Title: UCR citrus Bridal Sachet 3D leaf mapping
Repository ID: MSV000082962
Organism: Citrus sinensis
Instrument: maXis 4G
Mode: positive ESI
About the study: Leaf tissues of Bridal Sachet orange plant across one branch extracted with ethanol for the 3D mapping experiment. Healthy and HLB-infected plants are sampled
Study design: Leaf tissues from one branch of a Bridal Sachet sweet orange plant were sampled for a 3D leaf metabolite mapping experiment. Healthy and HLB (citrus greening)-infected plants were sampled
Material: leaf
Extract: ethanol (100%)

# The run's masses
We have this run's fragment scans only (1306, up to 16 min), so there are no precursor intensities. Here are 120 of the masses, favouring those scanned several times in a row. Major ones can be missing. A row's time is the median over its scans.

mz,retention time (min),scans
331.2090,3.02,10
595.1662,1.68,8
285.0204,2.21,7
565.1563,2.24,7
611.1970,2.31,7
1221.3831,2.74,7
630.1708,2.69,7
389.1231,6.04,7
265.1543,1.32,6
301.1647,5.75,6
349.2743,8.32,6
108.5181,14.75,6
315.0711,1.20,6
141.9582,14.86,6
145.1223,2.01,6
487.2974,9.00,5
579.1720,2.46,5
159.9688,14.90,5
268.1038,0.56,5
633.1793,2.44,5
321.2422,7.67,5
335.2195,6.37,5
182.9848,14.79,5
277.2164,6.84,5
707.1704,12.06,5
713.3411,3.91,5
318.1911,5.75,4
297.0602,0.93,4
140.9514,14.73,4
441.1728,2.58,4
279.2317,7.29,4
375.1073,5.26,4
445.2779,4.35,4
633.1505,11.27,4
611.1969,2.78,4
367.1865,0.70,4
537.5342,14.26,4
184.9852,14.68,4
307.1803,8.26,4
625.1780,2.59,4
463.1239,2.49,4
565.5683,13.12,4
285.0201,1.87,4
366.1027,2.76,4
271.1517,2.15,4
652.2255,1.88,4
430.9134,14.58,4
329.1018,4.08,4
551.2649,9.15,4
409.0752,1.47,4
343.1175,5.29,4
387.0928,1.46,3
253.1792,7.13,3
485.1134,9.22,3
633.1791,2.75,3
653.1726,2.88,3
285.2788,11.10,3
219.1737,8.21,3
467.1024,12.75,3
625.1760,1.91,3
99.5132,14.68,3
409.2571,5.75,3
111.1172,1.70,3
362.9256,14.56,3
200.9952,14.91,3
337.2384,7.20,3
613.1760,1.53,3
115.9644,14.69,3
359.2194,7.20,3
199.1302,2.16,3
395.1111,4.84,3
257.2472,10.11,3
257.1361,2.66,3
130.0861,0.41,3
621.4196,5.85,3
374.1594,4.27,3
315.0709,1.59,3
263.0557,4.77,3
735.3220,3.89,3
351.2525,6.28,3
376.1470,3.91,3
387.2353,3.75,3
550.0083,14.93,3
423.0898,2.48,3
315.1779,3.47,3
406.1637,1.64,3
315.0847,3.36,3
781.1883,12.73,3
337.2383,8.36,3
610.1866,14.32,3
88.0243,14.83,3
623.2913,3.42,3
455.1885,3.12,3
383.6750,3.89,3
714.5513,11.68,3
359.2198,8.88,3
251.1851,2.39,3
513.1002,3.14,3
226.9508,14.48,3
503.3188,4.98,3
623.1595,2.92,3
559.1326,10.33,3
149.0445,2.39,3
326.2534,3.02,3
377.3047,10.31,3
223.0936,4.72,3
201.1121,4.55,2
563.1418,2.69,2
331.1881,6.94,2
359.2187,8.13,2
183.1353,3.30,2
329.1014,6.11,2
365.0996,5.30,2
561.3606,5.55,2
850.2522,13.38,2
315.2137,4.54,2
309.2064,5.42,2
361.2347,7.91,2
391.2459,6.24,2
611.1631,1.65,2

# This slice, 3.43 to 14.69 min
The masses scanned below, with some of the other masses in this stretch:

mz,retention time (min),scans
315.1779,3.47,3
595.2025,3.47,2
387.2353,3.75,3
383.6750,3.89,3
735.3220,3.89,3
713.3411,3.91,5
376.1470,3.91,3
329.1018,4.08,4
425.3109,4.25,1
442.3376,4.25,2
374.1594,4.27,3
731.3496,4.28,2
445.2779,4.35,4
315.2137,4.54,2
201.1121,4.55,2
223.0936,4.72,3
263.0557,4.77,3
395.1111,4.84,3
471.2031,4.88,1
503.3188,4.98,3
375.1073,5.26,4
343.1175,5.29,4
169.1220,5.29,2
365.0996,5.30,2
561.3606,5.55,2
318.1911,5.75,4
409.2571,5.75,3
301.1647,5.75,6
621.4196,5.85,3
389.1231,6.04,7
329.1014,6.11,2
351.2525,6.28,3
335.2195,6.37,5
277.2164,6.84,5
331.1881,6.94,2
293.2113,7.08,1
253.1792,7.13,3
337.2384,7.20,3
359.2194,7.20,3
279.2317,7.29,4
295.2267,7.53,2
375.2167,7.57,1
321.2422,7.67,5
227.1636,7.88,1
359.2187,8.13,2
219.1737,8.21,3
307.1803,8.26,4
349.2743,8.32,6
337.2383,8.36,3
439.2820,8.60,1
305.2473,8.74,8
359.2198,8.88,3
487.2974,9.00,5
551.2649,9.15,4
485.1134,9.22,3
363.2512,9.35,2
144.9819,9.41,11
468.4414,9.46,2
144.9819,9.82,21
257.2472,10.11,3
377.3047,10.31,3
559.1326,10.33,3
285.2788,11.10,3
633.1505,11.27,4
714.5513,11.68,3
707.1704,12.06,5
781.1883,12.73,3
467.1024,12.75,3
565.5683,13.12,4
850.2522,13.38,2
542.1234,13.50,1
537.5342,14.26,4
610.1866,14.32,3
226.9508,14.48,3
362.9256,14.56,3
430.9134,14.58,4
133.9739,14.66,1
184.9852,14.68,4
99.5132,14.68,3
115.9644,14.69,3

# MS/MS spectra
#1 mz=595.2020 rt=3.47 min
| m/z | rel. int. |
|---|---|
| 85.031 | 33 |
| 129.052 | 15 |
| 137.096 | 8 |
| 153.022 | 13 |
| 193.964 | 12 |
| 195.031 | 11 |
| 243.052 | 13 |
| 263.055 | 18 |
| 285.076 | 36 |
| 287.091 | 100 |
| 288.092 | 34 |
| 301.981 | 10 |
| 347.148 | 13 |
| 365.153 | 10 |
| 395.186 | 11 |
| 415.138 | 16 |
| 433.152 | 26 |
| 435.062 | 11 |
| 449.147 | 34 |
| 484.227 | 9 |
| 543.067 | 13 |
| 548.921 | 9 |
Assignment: The ion is C28H35O14+.
Peaks:
  137.096: C9H13O+
  263.055: C13H11O6+
  285.076: C16H13O5+
  287.091: C16H15O5+
  347.148: C19H23O6+
  365.153: C26H21O2+
  395.186: C24H27O5+
  415.138: C22H23O8+
  449.147: C22H25O10+

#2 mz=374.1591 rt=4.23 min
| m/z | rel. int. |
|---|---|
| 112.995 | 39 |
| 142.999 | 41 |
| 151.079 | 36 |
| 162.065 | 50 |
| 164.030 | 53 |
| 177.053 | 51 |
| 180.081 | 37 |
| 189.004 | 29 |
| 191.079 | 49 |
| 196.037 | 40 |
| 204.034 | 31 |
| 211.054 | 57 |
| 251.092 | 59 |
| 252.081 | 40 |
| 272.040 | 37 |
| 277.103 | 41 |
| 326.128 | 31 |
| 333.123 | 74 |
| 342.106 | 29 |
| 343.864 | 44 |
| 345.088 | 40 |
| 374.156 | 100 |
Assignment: Tentative composition C20H24NO6+.

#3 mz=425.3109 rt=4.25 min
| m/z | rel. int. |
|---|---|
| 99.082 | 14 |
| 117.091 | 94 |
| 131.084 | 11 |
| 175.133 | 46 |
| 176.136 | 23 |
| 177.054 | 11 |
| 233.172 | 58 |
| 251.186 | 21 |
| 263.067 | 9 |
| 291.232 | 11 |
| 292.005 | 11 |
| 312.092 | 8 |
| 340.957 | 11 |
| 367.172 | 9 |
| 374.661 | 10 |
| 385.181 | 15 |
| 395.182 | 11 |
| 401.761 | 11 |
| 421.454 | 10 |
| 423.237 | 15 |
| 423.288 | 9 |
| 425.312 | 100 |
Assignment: Tentatively PPG (7), CC(O)COC(C)COC(C)COC(C)COC(C)COC(C)COC(C)CO (C21H44O8, [M+H]+).
Peaks:
  117.091: C6H13O2+
  131.084: C10H11+
  175.133: C9H19O3+
  233.172: C12H25O4+
  251.186: C12H27O5+
  291.232: C19H31O2+
  425.312: precursor
Structure candidates for C21H44O8 [M+H]+, most likely first:
  PPG (7), CC(O)COC(C)COC(C)COC(C)COC(C)COC(C)COC(C)CO 0.51
  CC(O)COCC(C)OCC(C)OCC(C)OCC(C)OCC(C)OCC(C)O 0.09
  OCCCOCCCOCCCOCCCOCCCOCCCOCCCO 0.04
  not listed 0.36

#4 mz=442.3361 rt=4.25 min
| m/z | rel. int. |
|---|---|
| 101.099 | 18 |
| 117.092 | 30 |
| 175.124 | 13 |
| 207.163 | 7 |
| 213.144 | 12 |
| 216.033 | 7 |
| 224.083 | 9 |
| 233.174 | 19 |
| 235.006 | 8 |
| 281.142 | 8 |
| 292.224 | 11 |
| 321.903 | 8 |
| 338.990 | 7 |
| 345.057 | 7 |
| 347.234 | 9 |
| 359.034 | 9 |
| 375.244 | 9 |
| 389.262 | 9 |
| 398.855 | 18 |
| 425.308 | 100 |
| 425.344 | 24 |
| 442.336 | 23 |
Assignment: Elutes with scan 3, and together they fit one molecule, C21H44O8, as [M+H]+ there and [M+NH4]+ here. Tentatively PPG (7), CC(O)COC(C)COC(C)COC(C)COC(C)COC(C)COC(C)CO or a related isomer (C21H44O8, [M+NH4]+). A better scan would help confirm this.
Peaks:
  117.092: C6H13O2+
  233.174: C12H25O4+
  425.308: C21H45O8+ (loss of NH3)
  442.336: precursor
Structure candidates for C21H44O8 [M+NH4]+, most likely first:
  PPG (7), CC(O)COC(C)COC(C)COC(C)COC(C)COC(C)COC(C)CO 0.21
  OCCCOCCCOCCCOCCCOCCCOCCCOCCCO 0.09
  CC(O)COCC(C)OCC(C)OCC(C)OCC(C)OCC(C)OCC(C)O 0.04
  not listed 0.66

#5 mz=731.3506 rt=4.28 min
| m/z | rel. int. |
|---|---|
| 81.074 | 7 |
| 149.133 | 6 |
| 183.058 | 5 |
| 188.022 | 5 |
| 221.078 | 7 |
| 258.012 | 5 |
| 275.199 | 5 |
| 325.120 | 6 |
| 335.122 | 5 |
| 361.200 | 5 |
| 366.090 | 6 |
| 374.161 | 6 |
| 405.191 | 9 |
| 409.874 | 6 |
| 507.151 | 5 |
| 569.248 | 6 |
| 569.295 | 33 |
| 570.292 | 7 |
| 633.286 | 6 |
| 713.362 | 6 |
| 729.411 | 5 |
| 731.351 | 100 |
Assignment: Neutral losses: C6H10O5 to 569.295.

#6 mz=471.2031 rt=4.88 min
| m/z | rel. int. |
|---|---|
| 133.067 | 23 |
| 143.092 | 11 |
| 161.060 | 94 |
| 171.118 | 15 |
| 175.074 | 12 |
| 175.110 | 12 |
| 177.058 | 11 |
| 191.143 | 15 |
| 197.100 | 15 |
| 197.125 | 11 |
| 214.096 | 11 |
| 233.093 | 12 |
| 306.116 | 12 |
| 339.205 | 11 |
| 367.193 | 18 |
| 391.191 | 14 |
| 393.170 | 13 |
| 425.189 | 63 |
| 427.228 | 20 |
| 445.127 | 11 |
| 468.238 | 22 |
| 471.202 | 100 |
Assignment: Tentatively Limonin, CC1(C)OC2CC(=O)OCC23C1CC(=O)C1(C)C3CCC2(C)C(c3ccoc3)OC(=O)C3OC321 (C26H30O8, [M+H]+).

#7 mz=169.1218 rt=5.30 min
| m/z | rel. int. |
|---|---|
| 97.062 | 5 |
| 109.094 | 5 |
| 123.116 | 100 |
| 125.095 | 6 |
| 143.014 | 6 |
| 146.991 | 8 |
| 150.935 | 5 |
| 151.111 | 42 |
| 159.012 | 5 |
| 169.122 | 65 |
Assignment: C10H17O2+; most likely C10H16O2 as [M+H]+. No structure assigned.
Peaks:
  123.116: C9H15+ (loss of CH2O2)
  125.095: C8H13O+ (loss of C2H4O)
  151.111: C10H15O+ (loss of H2O)
  169.122: precursor
Structure candidates for C10H16O2 [M+H]+, most likely first:
  Geranic acid, CC(C)=CCCC(C)=CC(=O)O 0.47
  not listed 0.53

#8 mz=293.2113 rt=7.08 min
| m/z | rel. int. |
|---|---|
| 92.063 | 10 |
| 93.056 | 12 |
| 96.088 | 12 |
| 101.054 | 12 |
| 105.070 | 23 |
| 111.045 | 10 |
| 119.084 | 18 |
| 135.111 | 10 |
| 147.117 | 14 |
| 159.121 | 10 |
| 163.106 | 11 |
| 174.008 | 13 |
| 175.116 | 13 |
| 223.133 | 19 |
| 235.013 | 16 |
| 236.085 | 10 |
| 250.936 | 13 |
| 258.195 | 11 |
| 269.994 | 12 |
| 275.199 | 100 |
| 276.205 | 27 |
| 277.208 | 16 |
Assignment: The ion is C18H29O3+.
Peaks:
  93.056: C3H9O3+
  105.070: C8H9+
  111.045: C6H7O2+
  119.084: C9H11+
  147.117: C11H15+
  223.133: C13H19O3+ (loss of C5H10)
  275.199: C18H27O2+ (loss of H2O)

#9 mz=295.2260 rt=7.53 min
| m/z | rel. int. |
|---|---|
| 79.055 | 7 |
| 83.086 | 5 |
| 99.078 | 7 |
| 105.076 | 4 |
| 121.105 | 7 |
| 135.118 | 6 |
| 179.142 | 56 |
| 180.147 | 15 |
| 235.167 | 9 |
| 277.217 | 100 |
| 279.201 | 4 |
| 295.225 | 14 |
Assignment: C18H31O3+; most likely C18H30O3 as [M+H]+. No structure assigned.
Peaks:
  79.055: C6H7+
  83.086: C6H11+
  179.142: C12H19O+
  235.167: C15H23O2+ (loss of C3H8O)
  277.217: C18H29O2+ (loss of H2O)
  295.225: precursor

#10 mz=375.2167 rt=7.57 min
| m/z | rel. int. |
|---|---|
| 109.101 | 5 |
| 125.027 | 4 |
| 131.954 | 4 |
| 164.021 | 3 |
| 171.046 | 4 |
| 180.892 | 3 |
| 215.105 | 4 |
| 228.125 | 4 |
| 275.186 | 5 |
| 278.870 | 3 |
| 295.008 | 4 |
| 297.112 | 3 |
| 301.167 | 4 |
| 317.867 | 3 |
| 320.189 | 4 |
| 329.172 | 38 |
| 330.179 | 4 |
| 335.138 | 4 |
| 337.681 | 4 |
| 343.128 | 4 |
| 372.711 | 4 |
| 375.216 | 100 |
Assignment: Neutral losses: C2H6O to 329.172.

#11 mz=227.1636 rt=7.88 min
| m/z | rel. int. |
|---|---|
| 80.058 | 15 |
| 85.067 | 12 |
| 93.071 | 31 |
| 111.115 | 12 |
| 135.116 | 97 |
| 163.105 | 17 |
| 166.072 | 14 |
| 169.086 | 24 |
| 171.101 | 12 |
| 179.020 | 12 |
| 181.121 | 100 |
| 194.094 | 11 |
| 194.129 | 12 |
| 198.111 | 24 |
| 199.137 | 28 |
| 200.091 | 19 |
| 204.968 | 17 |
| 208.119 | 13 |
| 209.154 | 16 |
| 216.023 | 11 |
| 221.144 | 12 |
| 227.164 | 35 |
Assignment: The ion is C13H23O3+.
Peaks:
  93.071: C7H9+
  111.115: C8H15+
  135.116: C10H15+ (loss of C3H8O3)
  169.086: C9H13O3+ (loss of C4H10)
  171.101: C9H15O3+ (loss of C4H8)
  181.121: C11H17O2+ (loss of C2H6O)
  209.154: C13H21O2+ (loss of H2O)
  227.164: precursor

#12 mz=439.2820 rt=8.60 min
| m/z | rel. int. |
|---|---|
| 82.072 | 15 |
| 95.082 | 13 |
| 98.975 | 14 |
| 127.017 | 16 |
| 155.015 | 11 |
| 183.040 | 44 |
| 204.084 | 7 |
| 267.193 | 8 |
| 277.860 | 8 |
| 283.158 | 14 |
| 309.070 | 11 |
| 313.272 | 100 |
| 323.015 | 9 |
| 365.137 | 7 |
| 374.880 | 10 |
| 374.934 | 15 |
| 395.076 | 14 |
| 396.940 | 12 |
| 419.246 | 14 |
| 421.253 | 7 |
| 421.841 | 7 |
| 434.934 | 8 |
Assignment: Tentative composition C21H44O7P+.
Peaks:
  183.040: C5H12O5P+
  313.272: C19H37O3+
Structure candidates for C21H43O7P [M+H]+, most likely first:
  CCCCCCCCCCCCCCCC(=O)OCC(O)COP(=O)(O)OCC 0.39
  CCCCCCCCCCCCCCCC(=O)OCC(O)COP(=O)(OC)OC 0.05
  not listed 0.56

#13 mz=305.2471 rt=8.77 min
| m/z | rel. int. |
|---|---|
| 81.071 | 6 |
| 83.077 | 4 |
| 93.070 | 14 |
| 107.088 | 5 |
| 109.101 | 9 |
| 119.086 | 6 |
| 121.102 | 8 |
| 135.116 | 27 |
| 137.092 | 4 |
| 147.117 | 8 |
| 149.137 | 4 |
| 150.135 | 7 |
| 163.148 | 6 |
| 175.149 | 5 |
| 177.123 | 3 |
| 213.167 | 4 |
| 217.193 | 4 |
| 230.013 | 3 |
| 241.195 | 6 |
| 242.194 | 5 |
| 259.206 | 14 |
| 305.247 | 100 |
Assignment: The ion is C20H33O2+.
Peaks:
  81.071: C6H9+
  93.070: C7H9+
  109.101: C8H13+
  119.086: C9H11+
  121.102: C9H13+
  135.116: C10H15+
  147.117: C11H15+
  163.148: C12H19+
  217.193: C16H25+ (loss of C4H8O2)
  241.195: C18H25+
  259.206: C18H27O+ (loss of C2H6O)
  305.247: precursor

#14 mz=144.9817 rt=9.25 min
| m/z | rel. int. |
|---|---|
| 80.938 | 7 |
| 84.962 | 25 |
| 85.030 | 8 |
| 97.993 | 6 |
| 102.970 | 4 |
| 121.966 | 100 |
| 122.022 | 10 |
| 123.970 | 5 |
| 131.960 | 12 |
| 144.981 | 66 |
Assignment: Likely inorganic or metal-containing ion.

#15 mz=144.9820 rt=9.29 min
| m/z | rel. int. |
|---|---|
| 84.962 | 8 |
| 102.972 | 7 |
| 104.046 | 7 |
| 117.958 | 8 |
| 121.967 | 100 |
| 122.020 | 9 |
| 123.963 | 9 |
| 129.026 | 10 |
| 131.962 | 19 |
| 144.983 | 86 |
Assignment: Likely inorganic or metal-containing ion.

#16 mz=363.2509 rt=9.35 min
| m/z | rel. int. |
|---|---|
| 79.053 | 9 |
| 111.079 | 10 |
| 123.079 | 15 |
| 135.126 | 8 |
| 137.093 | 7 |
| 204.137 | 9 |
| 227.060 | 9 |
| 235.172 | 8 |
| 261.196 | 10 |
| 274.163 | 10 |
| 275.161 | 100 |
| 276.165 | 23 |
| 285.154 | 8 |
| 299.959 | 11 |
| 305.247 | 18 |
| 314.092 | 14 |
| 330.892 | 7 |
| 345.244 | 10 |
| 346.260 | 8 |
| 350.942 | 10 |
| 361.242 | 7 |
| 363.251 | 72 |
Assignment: Candidate ion formulas, none certain: C22H35O4+ 0.64; C17H35N2O6+ 0.09. Assuming C22H35O4+: peaks explained: 345.244 C22H33O3+, 305.247 C20H33O2+, 275.161 C17H23O3+, 123.079 C8H11O+, 111.079 C7H11O+, 79.053 C6H7+.

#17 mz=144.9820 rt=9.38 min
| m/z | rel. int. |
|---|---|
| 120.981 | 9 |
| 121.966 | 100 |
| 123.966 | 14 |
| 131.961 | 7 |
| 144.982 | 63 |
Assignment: Likely inorganic or metal-containing ion.

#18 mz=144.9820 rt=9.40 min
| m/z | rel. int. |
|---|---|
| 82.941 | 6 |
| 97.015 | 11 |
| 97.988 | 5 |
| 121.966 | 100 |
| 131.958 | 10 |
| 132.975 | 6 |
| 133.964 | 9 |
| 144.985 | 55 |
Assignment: Likely inorganic or metal-containing ion.

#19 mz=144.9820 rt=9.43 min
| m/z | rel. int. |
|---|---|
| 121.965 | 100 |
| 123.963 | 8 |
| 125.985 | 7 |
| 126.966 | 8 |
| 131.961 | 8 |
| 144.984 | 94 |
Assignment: Likely inorganic or metal-containing ion.

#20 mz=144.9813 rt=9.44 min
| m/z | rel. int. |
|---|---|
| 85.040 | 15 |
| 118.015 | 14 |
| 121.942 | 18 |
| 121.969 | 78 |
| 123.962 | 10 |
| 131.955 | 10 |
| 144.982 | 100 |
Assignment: Likely inorganic or metal-containing ion. A better scan would help confirm this.

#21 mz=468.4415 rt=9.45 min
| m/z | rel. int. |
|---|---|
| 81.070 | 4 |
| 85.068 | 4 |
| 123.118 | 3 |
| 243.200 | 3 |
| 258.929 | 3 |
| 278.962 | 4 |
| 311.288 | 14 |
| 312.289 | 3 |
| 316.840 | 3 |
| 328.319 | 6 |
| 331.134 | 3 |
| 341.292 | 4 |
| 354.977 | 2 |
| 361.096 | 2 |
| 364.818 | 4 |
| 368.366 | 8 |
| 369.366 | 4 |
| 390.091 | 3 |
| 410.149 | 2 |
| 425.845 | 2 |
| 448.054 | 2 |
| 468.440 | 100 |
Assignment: Tentative composition C29H58NO3+.

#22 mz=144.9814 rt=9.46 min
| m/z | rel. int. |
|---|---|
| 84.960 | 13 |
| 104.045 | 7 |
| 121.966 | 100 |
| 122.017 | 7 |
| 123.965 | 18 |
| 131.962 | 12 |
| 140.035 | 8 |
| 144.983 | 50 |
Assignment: Tentative composition C5H2N2NaS+. A better scan would help confirm this. Much of the strong signal is not assigned to this ion.

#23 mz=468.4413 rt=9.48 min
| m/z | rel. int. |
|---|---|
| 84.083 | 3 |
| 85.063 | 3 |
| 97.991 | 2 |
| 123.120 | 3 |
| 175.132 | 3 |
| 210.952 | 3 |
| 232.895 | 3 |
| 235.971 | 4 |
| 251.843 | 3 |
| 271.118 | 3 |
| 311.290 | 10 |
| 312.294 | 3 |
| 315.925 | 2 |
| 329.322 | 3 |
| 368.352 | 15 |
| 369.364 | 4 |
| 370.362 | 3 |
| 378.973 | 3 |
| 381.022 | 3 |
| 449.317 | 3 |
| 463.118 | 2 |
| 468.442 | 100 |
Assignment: Tentative composition C29H58NO3+.

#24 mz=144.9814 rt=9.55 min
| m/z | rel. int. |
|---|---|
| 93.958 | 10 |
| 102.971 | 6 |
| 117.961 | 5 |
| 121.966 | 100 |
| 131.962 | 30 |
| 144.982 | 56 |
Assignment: Likely inorganic or metal-containing ion.

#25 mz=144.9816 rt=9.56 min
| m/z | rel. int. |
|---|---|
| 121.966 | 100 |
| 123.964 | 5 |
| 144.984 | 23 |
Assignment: Tentative composition C5H2N2NaS+. A better scan would help confirm this. Much of the strong signal is not assigned to this ion.

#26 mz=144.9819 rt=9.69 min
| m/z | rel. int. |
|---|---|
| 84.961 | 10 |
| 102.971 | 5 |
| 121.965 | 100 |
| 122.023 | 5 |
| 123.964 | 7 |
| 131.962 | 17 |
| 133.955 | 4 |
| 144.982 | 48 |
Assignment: Likely inorganic or metal-containing ion.

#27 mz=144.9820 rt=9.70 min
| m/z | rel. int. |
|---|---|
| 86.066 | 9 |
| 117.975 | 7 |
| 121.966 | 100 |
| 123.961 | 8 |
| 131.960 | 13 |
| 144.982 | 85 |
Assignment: Likely inorganic or metal-containing ion.

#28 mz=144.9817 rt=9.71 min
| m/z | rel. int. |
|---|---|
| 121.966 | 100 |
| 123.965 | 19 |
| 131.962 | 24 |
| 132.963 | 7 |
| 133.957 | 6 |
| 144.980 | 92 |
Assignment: Likely inorganic or metal-containing ion.

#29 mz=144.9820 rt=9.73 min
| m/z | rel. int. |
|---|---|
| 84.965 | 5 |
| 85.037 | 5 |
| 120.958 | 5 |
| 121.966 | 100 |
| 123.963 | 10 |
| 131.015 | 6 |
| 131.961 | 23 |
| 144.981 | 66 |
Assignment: Likely inorganic or metal-containing ion.

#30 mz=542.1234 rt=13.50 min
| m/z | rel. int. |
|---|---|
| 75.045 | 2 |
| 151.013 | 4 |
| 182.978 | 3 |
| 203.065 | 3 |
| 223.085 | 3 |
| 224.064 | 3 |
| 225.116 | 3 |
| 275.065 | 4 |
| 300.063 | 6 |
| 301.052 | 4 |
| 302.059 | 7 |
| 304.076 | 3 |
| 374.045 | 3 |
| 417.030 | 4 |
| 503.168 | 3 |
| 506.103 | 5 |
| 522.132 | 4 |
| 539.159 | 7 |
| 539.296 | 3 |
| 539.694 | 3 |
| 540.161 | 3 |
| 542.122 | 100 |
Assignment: Neutral losses: 2 H2O to 506.103.

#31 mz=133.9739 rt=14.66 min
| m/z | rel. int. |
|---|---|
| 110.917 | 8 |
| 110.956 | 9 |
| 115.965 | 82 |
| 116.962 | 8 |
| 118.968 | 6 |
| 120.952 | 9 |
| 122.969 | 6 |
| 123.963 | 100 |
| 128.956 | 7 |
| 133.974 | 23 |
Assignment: Likely inorganic or metal-containing ion.

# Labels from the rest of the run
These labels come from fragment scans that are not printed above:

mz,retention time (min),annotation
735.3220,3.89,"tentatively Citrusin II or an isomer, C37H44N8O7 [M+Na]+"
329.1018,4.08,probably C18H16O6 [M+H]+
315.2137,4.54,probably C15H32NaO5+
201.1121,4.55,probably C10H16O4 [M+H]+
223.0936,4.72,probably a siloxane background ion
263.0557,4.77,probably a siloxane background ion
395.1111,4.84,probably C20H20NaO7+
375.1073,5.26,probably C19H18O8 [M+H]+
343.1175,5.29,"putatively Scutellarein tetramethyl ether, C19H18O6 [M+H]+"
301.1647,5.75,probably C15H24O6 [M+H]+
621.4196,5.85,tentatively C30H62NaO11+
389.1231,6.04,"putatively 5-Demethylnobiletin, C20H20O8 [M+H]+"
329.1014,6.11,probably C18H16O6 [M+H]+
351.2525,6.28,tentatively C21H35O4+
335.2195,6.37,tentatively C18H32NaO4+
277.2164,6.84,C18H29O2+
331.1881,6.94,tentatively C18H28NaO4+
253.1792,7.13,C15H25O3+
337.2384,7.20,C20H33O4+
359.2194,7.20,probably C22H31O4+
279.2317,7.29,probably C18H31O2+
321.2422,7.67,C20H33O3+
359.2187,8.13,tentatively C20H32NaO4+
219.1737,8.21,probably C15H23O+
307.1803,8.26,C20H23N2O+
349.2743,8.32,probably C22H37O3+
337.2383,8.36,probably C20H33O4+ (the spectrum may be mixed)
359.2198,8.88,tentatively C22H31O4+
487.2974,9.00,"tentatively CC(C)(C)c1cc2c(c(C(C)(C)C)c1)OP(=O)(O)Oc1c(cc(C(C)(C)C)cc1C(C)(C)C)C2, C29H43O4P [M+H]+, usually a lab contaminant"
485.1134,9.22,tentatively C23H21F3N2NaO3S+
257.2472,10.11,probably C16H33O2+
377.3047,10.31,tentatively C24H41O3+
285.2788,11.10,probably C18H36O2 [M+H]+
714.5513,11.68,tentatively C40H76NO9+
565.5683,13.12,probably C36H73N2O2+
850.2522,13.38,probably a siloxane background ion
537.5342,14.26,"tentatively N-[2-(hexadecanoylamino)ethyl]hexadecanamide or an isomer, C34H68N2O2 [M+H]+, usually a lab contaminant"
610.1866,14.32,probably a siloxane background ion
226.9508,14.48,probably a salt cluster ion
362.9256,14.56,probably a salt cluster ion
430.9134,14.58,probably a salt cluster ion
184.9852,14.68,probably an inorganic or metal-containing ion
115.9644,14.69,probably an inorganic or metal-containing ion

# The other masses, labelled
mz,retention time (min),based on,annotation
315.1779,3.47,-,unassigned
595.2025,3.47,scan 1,C28H35O14+
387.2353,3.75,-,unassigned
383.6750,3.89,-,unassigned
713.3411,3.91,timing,probably [M+H]+ of the molecule that gives 735.3220 (tentatively Citrusin II or an isomer)
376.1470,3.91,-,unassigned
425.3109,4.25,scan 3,"tentatively PPG (7), C21H44O8 [M+H]+, usually a lab contaminant"
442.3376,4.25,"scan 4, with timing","probably [M+NH4]+ of the molecule that gives 425.3109 (tentatively PPG (7)), usually a lab contaminant"
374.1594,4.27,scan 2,tentatively C20H24NO6+
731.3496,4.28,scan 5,unassigned
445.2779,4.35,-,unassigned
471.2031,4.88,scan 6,"tentatively Limonin, C26H30O8 [M+H]+"
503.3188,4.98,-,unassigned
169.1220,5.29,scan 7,probably C10H16O2 [M+H]+
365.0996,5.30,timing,probably [M+Na]+ of the molecule that gives 343.1175 (putatively Scutellarein tetramethyl ether)
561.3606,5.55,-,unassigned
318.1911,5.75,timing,probably [M+NH4]+ of the molecule that gives 301.1647 (C15H24O6)
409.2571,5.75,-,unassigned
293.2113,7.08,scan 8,C18H29O3+
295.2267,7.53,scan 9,probably C18H30O3 [M+H]+
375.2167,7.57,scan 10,unassigned
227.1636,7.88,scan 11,C13H23O3+
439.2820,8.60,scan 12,tentatively C21H44O7P+
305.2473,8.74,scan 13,C20H33O2+
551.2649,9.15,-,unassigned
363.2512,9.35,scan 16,unassigned
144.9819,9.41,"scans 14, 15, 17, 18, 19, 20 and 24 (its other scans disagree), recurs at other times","probably an inorganic or metal-containing ion (perhaps background, or a peak's tail)"
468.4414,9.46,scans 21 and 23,tentatively C29H58NO3+
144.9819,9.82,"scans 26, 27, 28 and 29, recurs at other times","probably an inorganic or metal-containing ion (perhaps background, or a peak's tail)"
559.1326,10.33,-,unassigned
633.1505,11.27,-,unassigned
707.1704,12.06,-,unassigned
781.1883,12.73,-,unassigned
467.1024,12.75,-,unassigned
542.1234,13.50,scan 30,unassigned
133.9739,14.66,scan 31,probably an inorganic or metal-containing ion
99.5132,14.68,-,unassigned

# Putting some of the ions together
- At 3.89 min, 2 masses probably come from one molecule, tentatively Citrusin II or an isomer (C37H44N8O7): 735.3220 [M+Na]+ and 713.3411 [M+H]+.
- At 4.25 min, 2 masses probably come from one molecule, tentatively PPG (7) (C21H44O8), usually a lab contaminant: 425.3109 [M+H]+ and 442.3376 [M+NH4]+.
- At 5.29 min, 2 masses probably come from one molecule, putatively Scutellarein tetramethyl ether (C19H18O6): 343.1175 [M+H]+ and 365.0996 [M+Na]+.
- At 5.75 min, 2 masses probably come from one molecule, C15H24O6: 301.1647 [M+H]+ and 318.1911 [M+NH4]+.